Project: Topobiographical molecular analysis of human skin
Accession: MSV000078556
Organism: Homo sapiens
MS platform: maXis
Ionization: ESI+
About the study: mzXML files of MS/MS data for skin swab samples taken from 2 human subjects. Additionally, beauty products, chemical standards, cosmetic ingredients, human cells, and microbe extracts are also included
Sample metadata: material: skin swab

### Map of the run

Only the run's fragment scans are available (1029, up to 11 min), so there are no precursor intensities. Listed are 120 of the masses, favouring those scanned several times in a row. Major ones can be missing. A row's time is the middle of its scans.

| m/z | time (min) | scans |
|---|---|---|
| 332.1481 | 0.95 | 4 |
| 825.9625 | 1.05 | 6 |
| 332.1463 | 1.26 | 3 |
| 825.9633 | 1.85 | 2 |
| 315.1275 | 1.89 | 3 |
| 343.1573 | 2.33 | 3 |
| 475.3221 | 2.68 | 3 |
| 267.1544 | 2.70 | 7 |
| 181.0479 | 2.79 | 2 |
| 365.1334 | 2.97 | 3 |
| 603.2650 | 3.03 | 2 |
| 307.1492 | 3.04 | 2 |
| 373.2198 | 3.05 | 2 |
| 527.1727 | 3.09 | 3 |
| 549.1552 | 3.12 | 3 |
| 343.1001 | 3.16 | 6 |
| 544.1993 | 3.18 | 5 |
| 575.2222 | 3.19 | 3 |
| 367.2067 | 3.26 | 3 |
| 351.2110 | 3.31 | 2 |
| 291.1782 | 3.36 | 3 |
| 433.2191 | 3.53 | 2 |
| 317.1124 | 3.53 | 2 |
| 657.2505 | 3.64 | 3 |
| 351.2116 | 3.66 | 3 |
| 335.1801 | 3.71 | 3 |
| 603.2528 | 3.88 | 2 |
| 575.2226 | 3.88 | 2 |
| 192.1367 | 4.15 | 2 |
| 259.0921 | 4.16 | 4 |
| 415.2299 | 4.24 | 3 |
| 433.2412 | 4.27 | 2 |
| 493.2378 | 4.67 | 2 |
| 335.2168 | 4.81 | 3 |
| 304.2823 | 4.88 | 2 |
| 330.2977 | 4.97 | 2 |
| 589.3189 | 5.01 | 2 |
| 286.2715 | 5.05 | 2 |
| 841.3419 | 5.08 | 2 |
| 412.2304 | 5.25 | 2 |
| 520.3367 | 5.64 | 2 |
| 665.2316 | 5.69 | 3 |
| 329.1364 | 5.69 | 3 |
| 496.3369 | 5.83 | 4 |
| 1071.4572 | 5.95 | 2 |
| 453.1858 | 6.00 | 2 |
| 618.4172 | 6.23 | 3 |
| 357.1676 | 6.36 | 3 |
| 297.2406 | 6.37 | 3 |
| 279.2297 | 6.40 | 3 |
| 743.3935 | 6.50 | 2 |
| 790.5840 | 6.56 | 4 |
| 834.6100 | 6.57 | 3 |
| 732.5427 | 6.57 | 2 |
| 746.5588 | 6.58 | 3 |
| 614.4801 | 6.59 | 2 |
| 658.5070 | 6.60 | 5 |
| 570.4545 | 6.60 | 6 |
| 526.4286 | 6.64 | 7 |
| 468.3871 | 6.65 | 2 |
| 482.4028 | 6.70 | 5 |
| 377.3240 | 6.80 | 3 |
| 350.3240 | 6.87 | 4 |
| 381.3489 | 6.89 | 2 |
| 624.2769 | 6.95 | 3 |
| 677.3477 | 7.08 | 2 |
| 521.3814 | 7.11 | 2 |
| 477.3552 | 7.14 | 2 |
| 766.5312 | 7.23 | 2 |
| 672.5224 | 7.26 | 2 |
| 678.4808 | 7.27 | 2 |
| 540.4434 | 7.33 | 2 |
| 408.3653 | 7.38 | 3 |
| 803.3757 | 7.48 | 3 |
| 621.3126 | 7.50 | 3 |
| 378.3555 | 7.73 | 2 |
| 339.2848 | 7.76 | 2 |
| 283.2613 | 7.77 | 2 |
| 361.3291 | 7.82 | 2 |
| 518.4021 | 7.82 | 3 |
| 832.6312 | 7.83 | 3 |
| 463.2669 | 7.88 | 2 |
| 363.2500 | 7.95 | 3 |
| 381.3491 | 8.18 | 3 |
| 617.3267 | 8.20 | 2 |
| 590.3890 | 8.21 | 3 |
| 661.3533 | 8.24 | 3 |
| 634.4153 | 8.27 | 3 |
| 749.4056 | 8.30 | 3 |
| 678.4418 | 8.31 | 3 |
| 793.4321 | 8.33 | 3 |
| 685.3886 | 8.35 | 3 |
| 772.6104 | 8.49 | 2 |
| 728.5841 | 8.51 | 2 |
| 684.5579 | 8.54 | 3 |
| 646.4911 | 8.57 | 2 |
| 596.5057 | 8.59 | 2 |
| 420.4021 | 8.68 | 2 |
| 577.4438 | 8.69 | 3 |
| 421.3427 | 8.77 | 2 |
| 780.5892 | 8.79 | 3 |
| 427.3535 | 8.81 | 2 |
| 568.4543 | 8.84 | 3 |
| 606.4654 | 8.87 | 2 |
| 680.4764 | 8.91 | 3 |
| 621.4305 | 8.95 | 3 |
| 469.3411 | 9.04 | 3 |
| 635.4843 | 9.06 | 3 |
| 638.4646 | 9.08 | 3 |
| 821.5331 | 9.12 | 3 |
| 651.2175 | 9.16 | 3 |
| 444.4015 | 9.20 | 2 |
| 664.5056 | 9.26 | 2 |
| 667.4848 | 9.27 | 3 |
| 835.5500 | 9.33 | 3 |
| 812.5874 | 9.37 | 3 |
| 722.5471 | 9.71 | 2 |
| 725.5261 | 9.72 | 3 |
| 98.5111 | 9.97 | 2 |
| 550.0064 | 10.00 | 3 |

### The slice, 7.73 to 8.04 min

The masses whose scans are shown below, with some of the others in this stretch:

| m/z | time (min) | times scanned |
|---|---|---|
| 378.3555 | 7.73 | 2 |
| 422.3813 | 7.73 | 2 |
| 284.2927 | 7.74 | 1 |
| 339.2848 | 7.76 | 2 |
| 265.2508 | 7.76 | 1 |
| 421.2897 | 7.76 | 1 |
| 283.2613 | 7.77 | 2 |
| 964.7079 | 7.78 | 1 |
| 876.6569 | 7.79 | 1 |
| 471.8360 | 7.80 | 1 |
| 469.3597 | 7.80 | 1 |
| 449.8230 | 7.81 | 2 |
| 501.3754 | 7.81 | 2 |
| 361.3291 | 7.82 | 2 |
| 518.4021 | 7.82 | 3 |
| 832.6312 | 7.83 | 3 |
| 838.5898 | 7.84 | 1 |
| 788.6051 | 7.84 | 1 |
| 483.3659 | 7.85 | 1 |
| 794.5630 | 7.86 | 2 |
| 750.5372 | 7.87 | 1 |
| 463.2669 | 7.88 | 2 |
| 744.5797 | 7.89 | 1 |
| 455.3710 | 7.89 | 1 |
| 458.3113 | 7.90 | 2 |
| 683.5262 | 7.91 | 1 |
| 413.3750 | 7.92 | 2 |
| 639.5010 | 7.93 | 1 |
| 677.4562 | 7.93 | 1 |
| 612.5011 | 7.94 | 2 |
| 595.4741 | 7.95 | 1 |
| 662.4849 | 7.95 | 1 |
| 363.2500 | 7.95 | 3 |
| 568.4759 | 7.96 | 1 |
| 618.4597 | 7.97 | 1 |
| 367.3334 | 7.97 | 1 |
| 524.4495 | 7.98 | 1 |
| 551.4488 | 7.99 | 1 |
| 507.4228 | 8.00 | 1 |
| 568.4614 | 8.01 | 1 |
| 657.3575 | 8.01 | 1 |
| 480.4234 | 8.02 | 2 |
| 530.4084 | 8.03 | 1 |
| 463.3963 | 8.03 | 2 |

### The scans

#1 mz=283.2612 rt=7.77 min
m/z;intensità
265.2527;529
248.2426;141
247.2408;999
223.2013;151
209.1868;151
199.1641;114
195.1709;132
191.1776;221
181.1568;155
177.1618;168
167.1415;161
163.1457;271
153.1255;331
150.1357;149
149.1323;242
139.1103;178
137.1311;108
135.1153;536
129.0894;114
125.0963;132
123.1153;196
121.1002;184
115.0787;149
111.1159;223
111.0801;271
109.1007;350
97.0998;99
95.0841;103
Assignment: Ion C18H35O2+, likely [M+H]+ of C18H34O2; structure open. (p = 0.80).
Peaks: 95.0841 = C7H11+; 97.0998 = C7H13+; 109.1007 = C8H13+; 111.0801 = C7H11O+; 111.1159 = C8H15+; 121.1002 = C9H13+; 123.1153 = C9H15+; 125.0963 = C8H13O+; 129.0894 = C7H13O2+; 135.1153 = C10H15+; 137.1311 = C10H17+; 139.1103 = C9H15O+; 149.1323 = C11H17+; 153.1255 = C10H17O+; 167.1415 = C11H19O+; 181.1568 = C12H21O+; 195.1709 = C13H23O+ loss of C5H12O; 209.1868 = C14H25O+ loss of C4H10O; 247.2408 = C18H31+ loss of 2 H2O; 265.2527 = C18H33O+ loss of H2O

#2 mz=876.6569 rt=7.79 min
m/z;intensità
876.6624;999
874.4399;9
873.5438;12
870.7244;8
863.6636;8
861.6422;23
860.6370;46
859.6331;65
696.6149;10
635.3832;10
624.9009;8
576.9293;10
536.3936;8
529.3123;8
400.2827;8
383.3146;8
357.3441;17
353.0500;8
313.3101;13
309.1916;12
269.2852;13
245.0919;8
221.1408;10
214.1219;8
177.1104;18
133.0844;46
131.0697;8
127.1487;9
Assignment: Ion C44H94NO15+, likely [M+NH4]+ of C44H90O15; structure open. A better scan would help confirm this. (p = 0.83).
Ranked candidates for C44H90O15 [M+NH4]+: CCCCCCCCCCCCCCCCOCCOCCOCCOCCOCCOCCOCCOCCOCCOCCOCCOCCOCCOCCO, p=0.25; none of these, p=0.75
Peaks: 127.1487 = C9H19+; 131.0697 = C6H11O3+; 133.0844 = C6H13O3+; 177.1104 = C8H17O4+; 214.1219 = C14H16NO+; 245.0919 = C18H13O+; 269.2852 = C18H37O+; 313.3101 = C20H41O2+; 383.3146 = C23H43O4+; 400.2827 = C25H38NO3+; 635.3832 = C28H59O15+; 696.6149 = C42H82NO6+; 859.6331 = C44H91O15+ loss of NH3; 876.6624 = C44H94NO15+ (precursor)

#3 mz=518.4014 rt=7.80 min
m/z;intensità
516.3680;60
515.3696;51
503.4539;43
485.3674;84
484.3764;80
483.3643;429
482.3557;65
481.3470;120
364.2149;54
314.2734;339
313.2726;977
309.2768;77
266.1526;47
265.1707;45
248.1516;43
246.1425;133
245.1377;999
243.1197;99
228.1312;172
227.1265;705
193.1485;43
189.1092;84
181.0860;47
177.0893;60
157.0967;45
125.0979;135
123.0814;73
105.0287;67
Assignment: Tentative composition C28H56NO7+.
Peaks: 123.0814 = C8H11O+; 177.0893 = C11H13O2+; 181.0860 = C10H13O3+; 189.1092 = C9H17O4+; 227.1265 = C12H19O4+; 243.1197 = C12H19O5+; 245.1377 = C12H21O5+; 309.2768 = C20H37O2+; 313.2726 = C19H37O3+; 483.3643 = C28H51O6+ loss of H2O + NH3

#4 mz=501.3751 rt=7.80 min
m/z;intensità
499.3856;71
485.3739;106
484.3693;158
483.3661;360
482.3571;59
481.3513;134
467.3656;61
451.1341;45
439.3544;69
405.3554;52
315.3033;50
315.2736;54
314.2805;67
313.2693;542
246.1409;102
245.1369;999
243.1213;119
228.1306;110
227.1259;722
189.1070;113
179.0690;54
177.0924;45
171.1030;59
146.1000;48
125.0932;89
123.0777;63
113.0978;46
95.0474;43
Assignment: Tentative composition C28H53O7+.
Peaks: 95.0474 = C6H7O+; 179.0690 = C10H11O3+; 227.1259 = C12H19O4+; 243.1213 = C12H19O5+; 245.1369 = C12H21O5+; 313.2693 = C19H37O3+; 405.3554 = C23H49O5+ loss of C5H4O2; 483.3661 = C28H51O6+ loss of H2O

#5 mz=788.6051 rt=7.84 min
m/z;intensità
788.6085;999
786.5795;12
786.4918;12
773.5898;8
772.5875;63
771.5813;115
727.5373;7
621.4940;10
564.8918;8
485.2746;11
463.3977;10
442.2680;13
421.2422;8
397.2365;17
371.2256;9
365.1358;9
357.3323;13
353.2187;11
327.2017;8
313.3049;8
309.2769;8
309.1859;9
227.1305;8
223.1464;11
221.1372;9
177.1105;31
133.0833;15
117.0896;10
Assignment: Tentative composition C40H86NO13+. A better scan would help confirm this. (p = 0.59).
Ranked candidates for C40H82O13 [M+NH4]+: CCCCCCCCCCCCCCCCOCCOCCOCCOCCOCCOCCOCCOCCOCCOCCOCCOCCO, p=0.20; none of these, p=0.80
Peaks: 117.0896 = C6H13O2+; 133.0833 = C6H13O3+; 177.1105 = C8H17O4+; 221.1372 = C10H21O5+; 223.1464 = C17H19+; 309.2769 = C20H37O2+; 313.3049 = C20H41O2+; 327.2017 = C14H31O8+; 357.3323 = C22H45O3+; 371.2256 = C16H35O9+; 421.2422 = C20H37O9+; 463.3977 = C26H55O6+; 771.5813 = C40H83O13+ loss of NH3; 788.6085 = C40H86NO13+ (precursor)

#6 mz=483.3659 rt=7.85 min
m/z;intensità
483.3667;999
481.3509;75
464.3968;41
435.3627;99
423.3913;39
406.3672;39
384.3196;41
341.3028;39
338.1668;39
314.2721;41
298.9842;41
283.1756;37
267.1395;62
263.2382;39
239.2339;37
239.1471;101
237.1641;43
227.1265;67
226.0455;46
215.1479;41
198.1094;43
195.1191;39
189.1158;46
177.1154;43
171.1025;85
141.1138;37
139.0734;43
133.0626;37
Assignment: Composition C28H51O6+; not identified further. May be an in-source fragment.

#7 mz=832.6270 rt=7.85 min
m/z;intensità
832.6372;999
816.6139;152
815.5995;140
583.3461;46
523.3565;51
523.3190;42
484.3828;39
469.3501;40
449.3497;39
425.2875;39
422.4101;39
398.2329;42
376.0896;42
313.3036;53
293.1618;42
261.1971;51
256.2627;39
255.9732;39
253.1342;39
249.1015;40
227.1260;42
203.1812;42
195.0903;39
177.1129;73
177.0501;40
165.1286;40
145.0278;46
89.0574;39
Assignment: Composition C42H90NO14+; not identified further. A better scan would help confirm this.

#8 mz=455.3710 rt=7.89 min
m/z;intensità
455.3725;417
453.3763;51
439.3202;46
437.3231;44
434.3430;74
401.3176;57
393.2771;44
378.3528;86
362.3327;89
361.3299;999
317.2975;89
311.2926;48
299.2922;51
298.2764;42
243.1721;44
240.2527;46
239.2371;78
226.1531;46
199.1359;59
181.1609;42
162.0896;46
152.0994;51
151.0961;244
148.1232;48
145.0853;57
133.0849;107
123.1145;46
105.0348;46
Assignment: Tentative composition C27H51O5+. This ion alone may not settle the call. (p = 0.78).
Peaks: 105.0348 = C7H5O+; 123.1145 = C9H15+; 145.0853 = C7H13O3+; 151.0961 = C6H15O4+; 239.2371 = C16H31O+; 243.1721 = C17H23O+; 299.2922 = C19H39O2+; 311.2926 = C20H39O2+; 361.3299 = C21H45O4+ loss of C6H6O; 455.3725 = C27H51O5+ (precursor)

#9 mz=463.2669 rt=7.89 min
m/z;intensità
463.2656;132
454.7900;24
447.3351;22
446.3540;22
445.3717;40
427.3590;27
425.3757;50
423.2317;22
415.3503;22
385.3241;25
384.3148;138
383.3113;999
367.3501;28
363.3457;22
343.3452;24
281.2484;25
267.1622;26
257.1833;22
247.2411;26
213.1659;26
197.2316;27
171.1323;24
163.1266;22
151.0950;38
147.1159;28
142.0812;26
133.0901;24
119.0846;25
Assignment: Tentatively 2-[2-(2-pentadecoxyethoxy)ethoxy]ethyl hydrogen sulfate, CCCCCCCCCCCCCCCOCCOCCOCCOS(=O)(=O)O or a related isomer (C21H44O7S, [M+Na]+). (p = 0.66).
Peaks: 383.3113 = C21H44NaO4+ loss of SO3; 463.2656 = C21H44NaO7S+ (precursor)

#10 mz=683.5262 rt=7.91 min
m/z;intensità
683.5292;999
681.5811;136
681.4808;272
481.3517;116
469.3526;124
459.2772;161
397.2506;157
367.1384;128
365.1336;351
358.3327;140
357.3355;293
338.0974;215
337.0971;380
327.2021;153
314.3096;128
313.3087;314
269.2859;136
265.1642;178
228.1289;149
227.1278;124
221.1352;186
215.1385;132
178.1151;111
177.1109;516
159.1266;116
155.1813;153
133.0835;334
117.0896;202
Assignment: Tentative composition C36H75O11+.

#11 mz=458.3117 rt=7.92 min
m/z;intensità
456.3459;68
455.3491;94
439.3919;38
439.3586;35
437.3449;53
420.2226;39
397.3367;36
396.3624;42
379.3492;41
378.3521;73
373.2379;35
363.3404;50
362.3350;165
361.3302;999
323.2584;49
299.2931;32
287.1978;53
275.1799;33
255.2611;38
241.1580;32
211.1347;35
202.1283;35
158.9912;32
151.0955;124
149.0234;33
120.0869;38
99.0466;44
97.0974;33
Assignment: Comes out with scan 9, and together they fit one molecule, C21H44O7S, as [M+Na]+ there and [M+NH4]+ here. Tentatively 2-[2-(2-pentadecoxyethoxy)ethoxy]ethyl hydrogen sulfate, CCCCCCCCCCCCCCCOCCOCCOCCOS(=O)(=O)O or a related isomer (C21H44O7S, [M+NH4]+). A better scan would help confirm this. (p = 0.53).
Peaks: 151.0955 = C6H15O4+; 323.2584 = C20H35O3+; 361.3302 = C21H45O4+ loss of H3NO3S

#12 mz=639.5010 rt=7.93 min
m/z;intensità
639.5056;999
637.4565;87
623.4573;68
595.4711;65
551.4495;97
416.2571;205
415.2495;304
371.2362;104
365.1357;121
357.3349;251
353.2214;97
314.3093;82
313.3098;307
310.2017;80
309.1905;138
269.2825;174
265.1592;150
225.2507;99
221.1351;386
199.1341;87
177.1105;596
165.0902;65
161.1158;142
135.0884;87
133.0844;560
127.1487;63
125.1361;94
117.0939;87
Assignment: Tentative composition C34H71O10+. (p = 0.58).
Ranked candidates for C34H70O10 [M+H]+: CCCCCCCCCCCCCCCCOCCOCCOCCOCCOCCOCCOCCOCCOCCO, p=0.29; CC(C)(C)OCCCCCCCCCCCCCCOCCOCCOCCOCCOCCOCCOCCOCCO, p=0.05; none of these, p=0.66
Peaks: 127.1487 = C9H19+; 161.1158 = C8H17O3+; 165.0902 = C10H13O2+; 199.1341 = C11H19O3+; 221.1351 = C10H21O5+; 265.1592 = C19H21O+; 269.2825 = C18H37O+; 309.1905 = C14H29O7+; 313.3098 = C20H41O2+; 357.3349 = C22H45O3+; 415.2495 = C18H39O10+; 551.4495 = C30H63O8+ loss of C4H8O2; 595.4711 = C32H67O9+ loss of C2H4O; 639.5056 = C34H71O10+ (precursor)

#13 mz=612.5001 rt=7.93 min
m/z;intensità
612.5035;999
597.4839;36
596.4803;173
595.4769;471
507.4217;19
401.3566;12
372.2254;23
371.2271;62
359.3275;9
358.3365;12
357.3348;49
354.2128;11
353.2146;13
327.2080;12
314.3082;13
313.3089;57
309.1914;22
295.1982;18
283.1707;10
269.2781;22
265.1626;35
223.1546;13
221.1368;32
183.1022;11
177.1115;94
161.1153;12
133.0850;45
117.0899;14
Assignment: Tentatively CCCCCCCCCCCCCCCCOCCOCCOCCOCCOCCOCCOCCOCCO or a related isomer (C32H66O9, [M+NH4]+). (p = 0.52).
Peaks: 265.1626 = C12H25O6+; 313.3089 = C20H41O2+; 371.2271 = C16H35O9+; 507.4217 = C28H59O7+; 595.4769 = C32H67O9+ loss of NH3; 612.5035 = C32H70NO9+ (precursor)

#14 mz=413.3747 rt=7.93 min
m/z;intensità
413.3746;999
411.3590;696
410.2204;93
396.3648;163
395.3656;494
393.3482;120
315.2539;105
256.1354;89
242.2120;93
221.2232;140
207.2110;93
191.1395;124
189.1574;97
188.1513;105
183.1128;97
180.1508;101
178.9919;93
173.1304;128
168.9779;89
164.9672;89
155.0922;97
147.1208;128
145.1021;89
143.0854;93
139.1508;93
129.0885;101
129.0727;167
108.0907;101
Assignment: Tentative composition C29H49O+. A better scan would help confirm this.

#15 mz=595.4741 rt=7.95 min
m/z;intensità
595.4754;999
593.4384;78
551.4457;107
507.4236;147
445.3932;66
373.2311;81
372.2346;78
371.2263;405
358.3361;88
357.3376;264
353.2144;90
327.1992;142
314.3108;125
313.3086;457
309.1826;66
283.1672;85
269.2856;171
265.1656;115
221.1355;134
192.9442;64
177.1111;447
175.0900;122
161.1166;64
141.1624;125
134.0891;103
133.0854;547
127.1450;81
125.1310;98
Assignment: Comes out with scan 13, and together they fit one molecule, C32H66O9, as [M+NH4]+ there and [M+H]+ here. So this ion is probably C32H67O9+.
Ranked candidates for C32H66O9 [M+H]+: CCCCCCCCCCCCCCCCOCCOCCOCCOCCOCCOCCOCCOCCO, p=0.44; CCCCCCCCCCCCCCCCC(O)COCCOCCOCCOCCOCCOCCOCCO, p=0.07; CC(C)(C)OCCCCCCCCCCCCCCOCCOCCOCCOCCOCCOCCOCCO, p=0.04; none of these, p=0.45
Peaks: 125.1310 = C9H17+; 141.1624 = C10H21+; 161.1166 = C8H17O3+; 265.1656 = C12H25O6+; 269.2856 = C18H37O+; 313.3086 = C20H41O2+; 327.1992 = C14H31O8+; 353.2144 = C16H33O8+; 357.3376 = C22H45O3+; 371.2263 = C16H35O9+; 507.4236 = C28H59O7+ loss of C4H8O2; 551.4457 = C30H63O8+ loss of C2H4O; 595.4754 = C32H67O9+ (precursor)

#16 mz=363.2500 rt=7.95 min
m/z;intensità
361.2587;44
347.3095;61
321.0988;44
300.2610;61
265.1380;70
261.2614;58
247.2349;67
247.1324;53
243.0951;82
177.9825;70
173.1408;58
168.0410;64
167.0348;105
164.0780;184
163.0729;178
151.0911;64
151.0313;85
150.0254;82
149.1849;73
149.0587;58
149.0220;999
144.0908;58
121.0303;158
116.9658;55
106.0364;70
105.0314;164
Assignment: Ion C22H35O4+, likely [M+H]+ of C22H34O4; structure open. A better scan would help confirm this. (p = 0.70).
Ranked candidates for C22H34O4 [M+H]+: Diheptyl phthalate, CCCCCCCOC(=O)c1ccccc1C(=O)OCCCCCCC, p=0.21; bis(5-methylhexan-3-yl) benzene-1,2-dicarboxylate, CCC(CC(C)C)OC(=O)c1ccccc1C(=O)OC(CC)CC(C)C, p=0.05; diheptan-2-yl benzene-1,2-dicarboxylate, CCCCCC(C)OC(=O)c1ccccc1C(=O)OC(C)CCCCC, p=0.03; diheptan-4-yl benzene-1,2-dicarboxylate, CCCC(CCC)OC(=O)c1ccccc1C(=O)OC(CCC)CCC, p=0.03; bis(5-methylhexan-2-yl) benzene-1,2-dicarboxylate, CC(C)CCC(C)OC(=O)c1ccccc1C(=O)OC(C)CCC(C)C, p=0.03; none of these, p=0.65
Peaks: 105.0314 = C7H5O+; 149.0220 = C8H5O3+; 149.0587 = C9H9O2+; 163.0729 = C10H11O2+; 167.0348 = C8H7O4+; 247.1324 = C15H19O3+

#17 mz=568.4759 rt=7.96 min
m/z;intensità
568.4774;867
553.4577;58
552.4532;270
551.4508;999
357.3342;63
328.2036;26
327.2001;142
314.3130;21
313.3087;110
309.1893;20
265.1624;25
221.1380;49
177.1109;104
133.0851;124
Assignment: Tentatively CCCCCCCCCCCCCCCCOCCOCCOCCOCCOCCOCCOCCO or a related isomer (C30H62O8, [M+NH4]+). (p = 0.52).
Peaks: 327.2001 = C14H31O8+; 551.4508 = C30H63O8+ loss of NH3; 568.4774 = C30H66NO8+ (precursor)

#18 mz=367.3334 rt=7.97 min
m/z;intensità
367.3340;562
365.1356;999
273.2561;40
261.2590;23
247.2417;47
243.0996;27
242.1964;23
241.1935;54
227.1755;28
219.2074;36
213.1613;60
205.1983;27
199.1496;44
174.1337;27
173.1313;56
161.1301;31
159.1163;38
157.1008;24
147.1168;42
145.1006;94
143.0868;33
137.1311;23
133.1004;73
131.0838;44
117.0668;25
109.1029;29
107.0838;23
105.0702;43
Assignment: Tentative composition C27H43+. A better scan would help confirm this. Some main peaks are unassigned, so the spectrum may be mixed.

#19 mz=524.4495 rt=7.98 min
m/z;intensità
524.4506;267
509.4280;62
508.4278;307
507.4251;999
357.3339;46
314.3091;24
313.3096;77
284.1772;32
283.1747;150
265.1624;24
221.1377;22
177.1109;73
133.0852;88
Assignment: Tentatively CCCCCCCCCCCCCCCCOCCOCCOCCOCCOCCOCCO or a related isomer (C28H58O7, [M+NH4]+). (p = 0.53). Class: Organooxygen compounds.
Peaks: 283.1747 = C12H27O7+; 507.4251 = C28H59O7+ loss of NH3; 524.4506 = C28H62NO7+ (precursor)

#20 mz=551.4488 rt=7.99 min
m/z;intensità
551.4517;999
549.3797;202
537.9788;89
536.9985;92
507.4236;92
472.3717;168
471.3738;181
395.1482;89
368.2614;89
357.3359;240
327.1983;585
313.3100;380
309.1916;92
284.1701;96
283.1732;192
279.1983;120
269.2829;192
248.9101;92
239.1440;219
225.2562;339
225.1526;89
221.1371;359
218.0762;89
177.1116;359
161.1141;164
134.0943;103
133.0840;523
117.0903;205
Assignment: Appears at about the same time as scan 17, and the two masses fit one molecule, C30H62O8, as [M+NH4]+ there and [M+H]+ here. That would make the ion C30H63O8+.
Ranked candidates for C30H62O8 [M+H]+: CCCCCCCCCCCCCCCCOCCOCCOCCOCCOCCOCCOCCO, p=0.37; none of these, p=0.63
Peaks: 117.0903 = C6H13O2+; 225.2562 = C16H33+; 269.2829 = C18H37O+; 283.1732 = C12H27O7+; 309.1916 = C14H29O7+; 313.3100 = C20H41O2+; 327.1983 = C14H31O8+; 357.3359 = C22H45O3+; 507.4236 = C28H59O7+ loss of C2H4O; 551.4517 = C30H63O8+ (precursor)

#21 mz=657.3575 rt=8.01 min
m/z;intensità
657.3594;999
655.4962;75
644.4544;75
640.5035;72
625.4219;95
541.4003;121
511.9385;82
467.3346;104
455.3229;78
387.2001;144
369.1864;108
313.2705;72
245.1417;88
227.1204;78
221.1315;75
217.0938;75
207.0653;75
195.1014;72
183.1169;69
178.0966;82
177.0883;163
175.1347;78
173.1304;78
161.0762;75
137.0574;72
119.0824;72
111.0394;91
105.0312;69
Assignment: Ion C35H54NaO10+, likely [M+Na]+ of C35H54O10; structure open. (p = 0.89). Class: Benzene and substituted derivatives. This ion alone may not settle the call.
Peaks: 111.0394 = C4H8NaO2+; 183.1169 = C14H15+; 195.1014 = C11H15O3+; 207.0653 = C11H11O4+; 221.1315 = C17H17+; 313.2705 = C19H37O3+; 657.3594 = C35H54NaO10+ (precursor)

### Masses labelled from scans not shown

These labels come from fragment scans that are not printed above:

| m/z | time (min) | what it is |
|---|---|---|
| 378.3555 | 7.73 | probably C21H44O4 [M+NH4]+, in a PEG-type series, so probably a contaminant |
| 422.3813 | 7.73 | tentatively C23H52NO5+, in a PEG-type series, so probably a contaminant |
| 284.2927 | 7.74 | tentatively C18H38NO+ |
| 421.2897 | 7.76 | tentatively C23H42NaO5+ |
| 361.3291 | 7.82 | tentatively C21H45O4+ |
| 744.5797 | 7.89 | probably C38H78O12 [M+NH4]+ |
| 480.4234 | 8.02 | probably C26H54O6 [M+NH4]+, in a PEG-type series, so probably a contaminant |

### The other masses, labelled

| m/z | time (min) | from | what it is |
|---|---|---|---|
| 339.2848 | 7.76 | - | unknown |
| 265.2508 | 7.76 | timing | probably [M+H-H2O]+ of the molecule that gives 283.2613 (C18H34O2) |
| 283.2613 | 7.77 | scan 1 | probably C18H34O2 [M+H]+ |
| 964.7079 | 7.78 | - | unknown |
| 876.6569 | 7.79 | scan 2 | probably C44H90O15 [M+NH4]+ |
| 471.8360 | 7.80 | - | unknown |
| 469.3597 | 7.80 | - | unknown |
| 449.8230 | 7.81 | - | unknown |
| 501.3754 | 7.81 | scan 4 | tentatively C28H53O7+ |
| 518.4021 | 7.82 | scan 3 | tentatively C28H56NO7+ |
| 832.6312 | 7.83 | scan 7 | probably C42H90NO14+ |
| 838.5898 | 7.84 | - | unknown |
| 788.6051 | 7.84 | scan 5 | tentatively C40H86NO13+ |
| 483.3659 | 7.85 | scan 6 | probably C28H51O6+ |
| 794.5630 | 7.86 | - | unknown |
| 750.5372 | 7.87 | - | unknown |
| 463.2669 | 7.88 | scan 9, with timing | probably [M+Na]+ of the molecule that gives 458.3113 (C21H44O7S), usually a lab contaminant |
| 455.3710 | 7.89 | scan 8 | tentatively C27H51O5+ |
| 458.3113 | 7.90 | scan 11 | tentatively 2-[2-(2-pentadecoxyethoxy)ethoxy]ethyl hydrogen sulfate or an isomer, C21H44O7S [M+NH4]+, usually a lab contaminant |
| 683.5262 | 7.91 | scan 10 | tentatively C36H75O11+, in a PEG-type series, so probably a contaminant |
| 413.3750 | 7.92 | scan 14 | tentatively C29H49O+ |
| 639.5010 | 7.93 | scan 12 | tentatively C34H71O10+, in a PEG-type series, so probably a contaminant |
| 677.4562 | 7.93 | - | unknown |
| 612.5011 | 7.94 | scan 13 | tentatively CCCCCCCCCCCCCCCCOCCOCCOCCOCCOCCOCCOCCOCCO or an isomer, C32H66O9 [M+NH4]+, usually a lab contaminant |
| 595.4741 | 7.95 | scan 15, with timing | probably [M+H]+ of the molecule that gives 612.5011 (tentatively CCCCCCCCCCCCCCCCOCCOCCOCCOCCOCCOCCOCCOCCO or an isomer), usually a lab contaminant |
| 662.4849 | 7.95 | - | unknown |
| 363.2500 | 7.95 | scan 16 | probably C22H34O4 [M+H]+ |
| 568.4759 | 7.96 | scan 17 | tentatively CCCCCCCCCCCCCCCCOCCOCCOCCOCCOCCOCCOCCO or an isomer, C30H62O8 [M+NH4]+, usually a lab contaminant |
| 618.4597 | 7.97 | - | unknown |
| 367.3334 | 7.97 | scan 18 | tentatively C27H43+ (the spectrum may be mixed) |
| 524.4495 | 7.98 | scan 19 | tentatively CCCCCCCCCCCCCCCCOCCOCCOCCOCCOCCOCCO or an isomer, C28H58O7 [M+NH4]+, usually a lab contaminant |
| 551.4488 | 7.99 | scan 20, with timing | probably [M+H]+ of the molecule that gives 568.4759 (tentatively CCCCCCCCCCCCCCCCOCCOCCOCCOCCOCCOCCOCCO or an isomer), usually a lab contaminant |
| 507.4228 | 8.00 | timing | probably [M+H]+ of the molecule that gives 524.4495 (tentatively CCCCCCCCCCCCCCCCOCCOCCOCCOCCOCCOCCO or an isomer), usually a lab contaminant |
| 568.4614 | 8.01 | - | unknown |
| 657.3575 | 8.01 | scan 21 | probably C35H54O10 [M+Na]+ |
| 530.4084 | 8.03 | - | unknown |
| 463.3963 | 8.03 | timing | probably [M+H]+ of the molecule that gives 480.4234 (C26H54O6), in a PEG-type series, so probably a contaminant |

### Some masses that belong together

- At 7.77 min, 2 masses probably come from one molecule, C18H34O2: 283.2613 [M+H]+ and 265.2508 [M+H-H2O]+.
- At 7.90 min, 2 masses probably come from one molecule, tentatively 2-[2-(2-pentadecoxyethoxy)ethoxy]ethyl hydrogen sulfate or an isomer (C21H44O7S), usually a lab contaminant: 458.3113 [M+NH4]+ and 463.2669 [M+Na]+.
- At 7.94 min, 2 masses probably come from one molecule, tentatively CCCCCCCCCCCCCCCCOCCOCCOCCOCCOCCOCCOCCOCCO or an isomer (C32H66O9), usually a lab contaminant: 612.5011 [M+NH4]+ and 595.4741 [M+H]+.
- At 7.96 min, 2 masses probably come from one molecule, tentatively CCCCCCCCCCCCCCCCOCCOCCOCCOCCOCCOCCOCCO or an isomer (C30H62O8), usually a lab contaminant: 568.4759 [M+NH4]+ and 551.4488 [M+H]+.
- At 7.98 min, 2 masses probably come from one molecule, tentatively CCCCCCCCCCCCCCCCOCCOCCOCCOCCOCCOCCO or an isomer (C28H58O7), usually a lab contaminant: 524.4495 [M+NH4]+ and 507.4228 [M+H]+.
- At 8.02 min, 2 masses probably come from one molecule, C26H54O6, in a PEG-type series, so probably a contaminant: 480.4234 [M+NH4]+ and 463.3963 [M+H]+.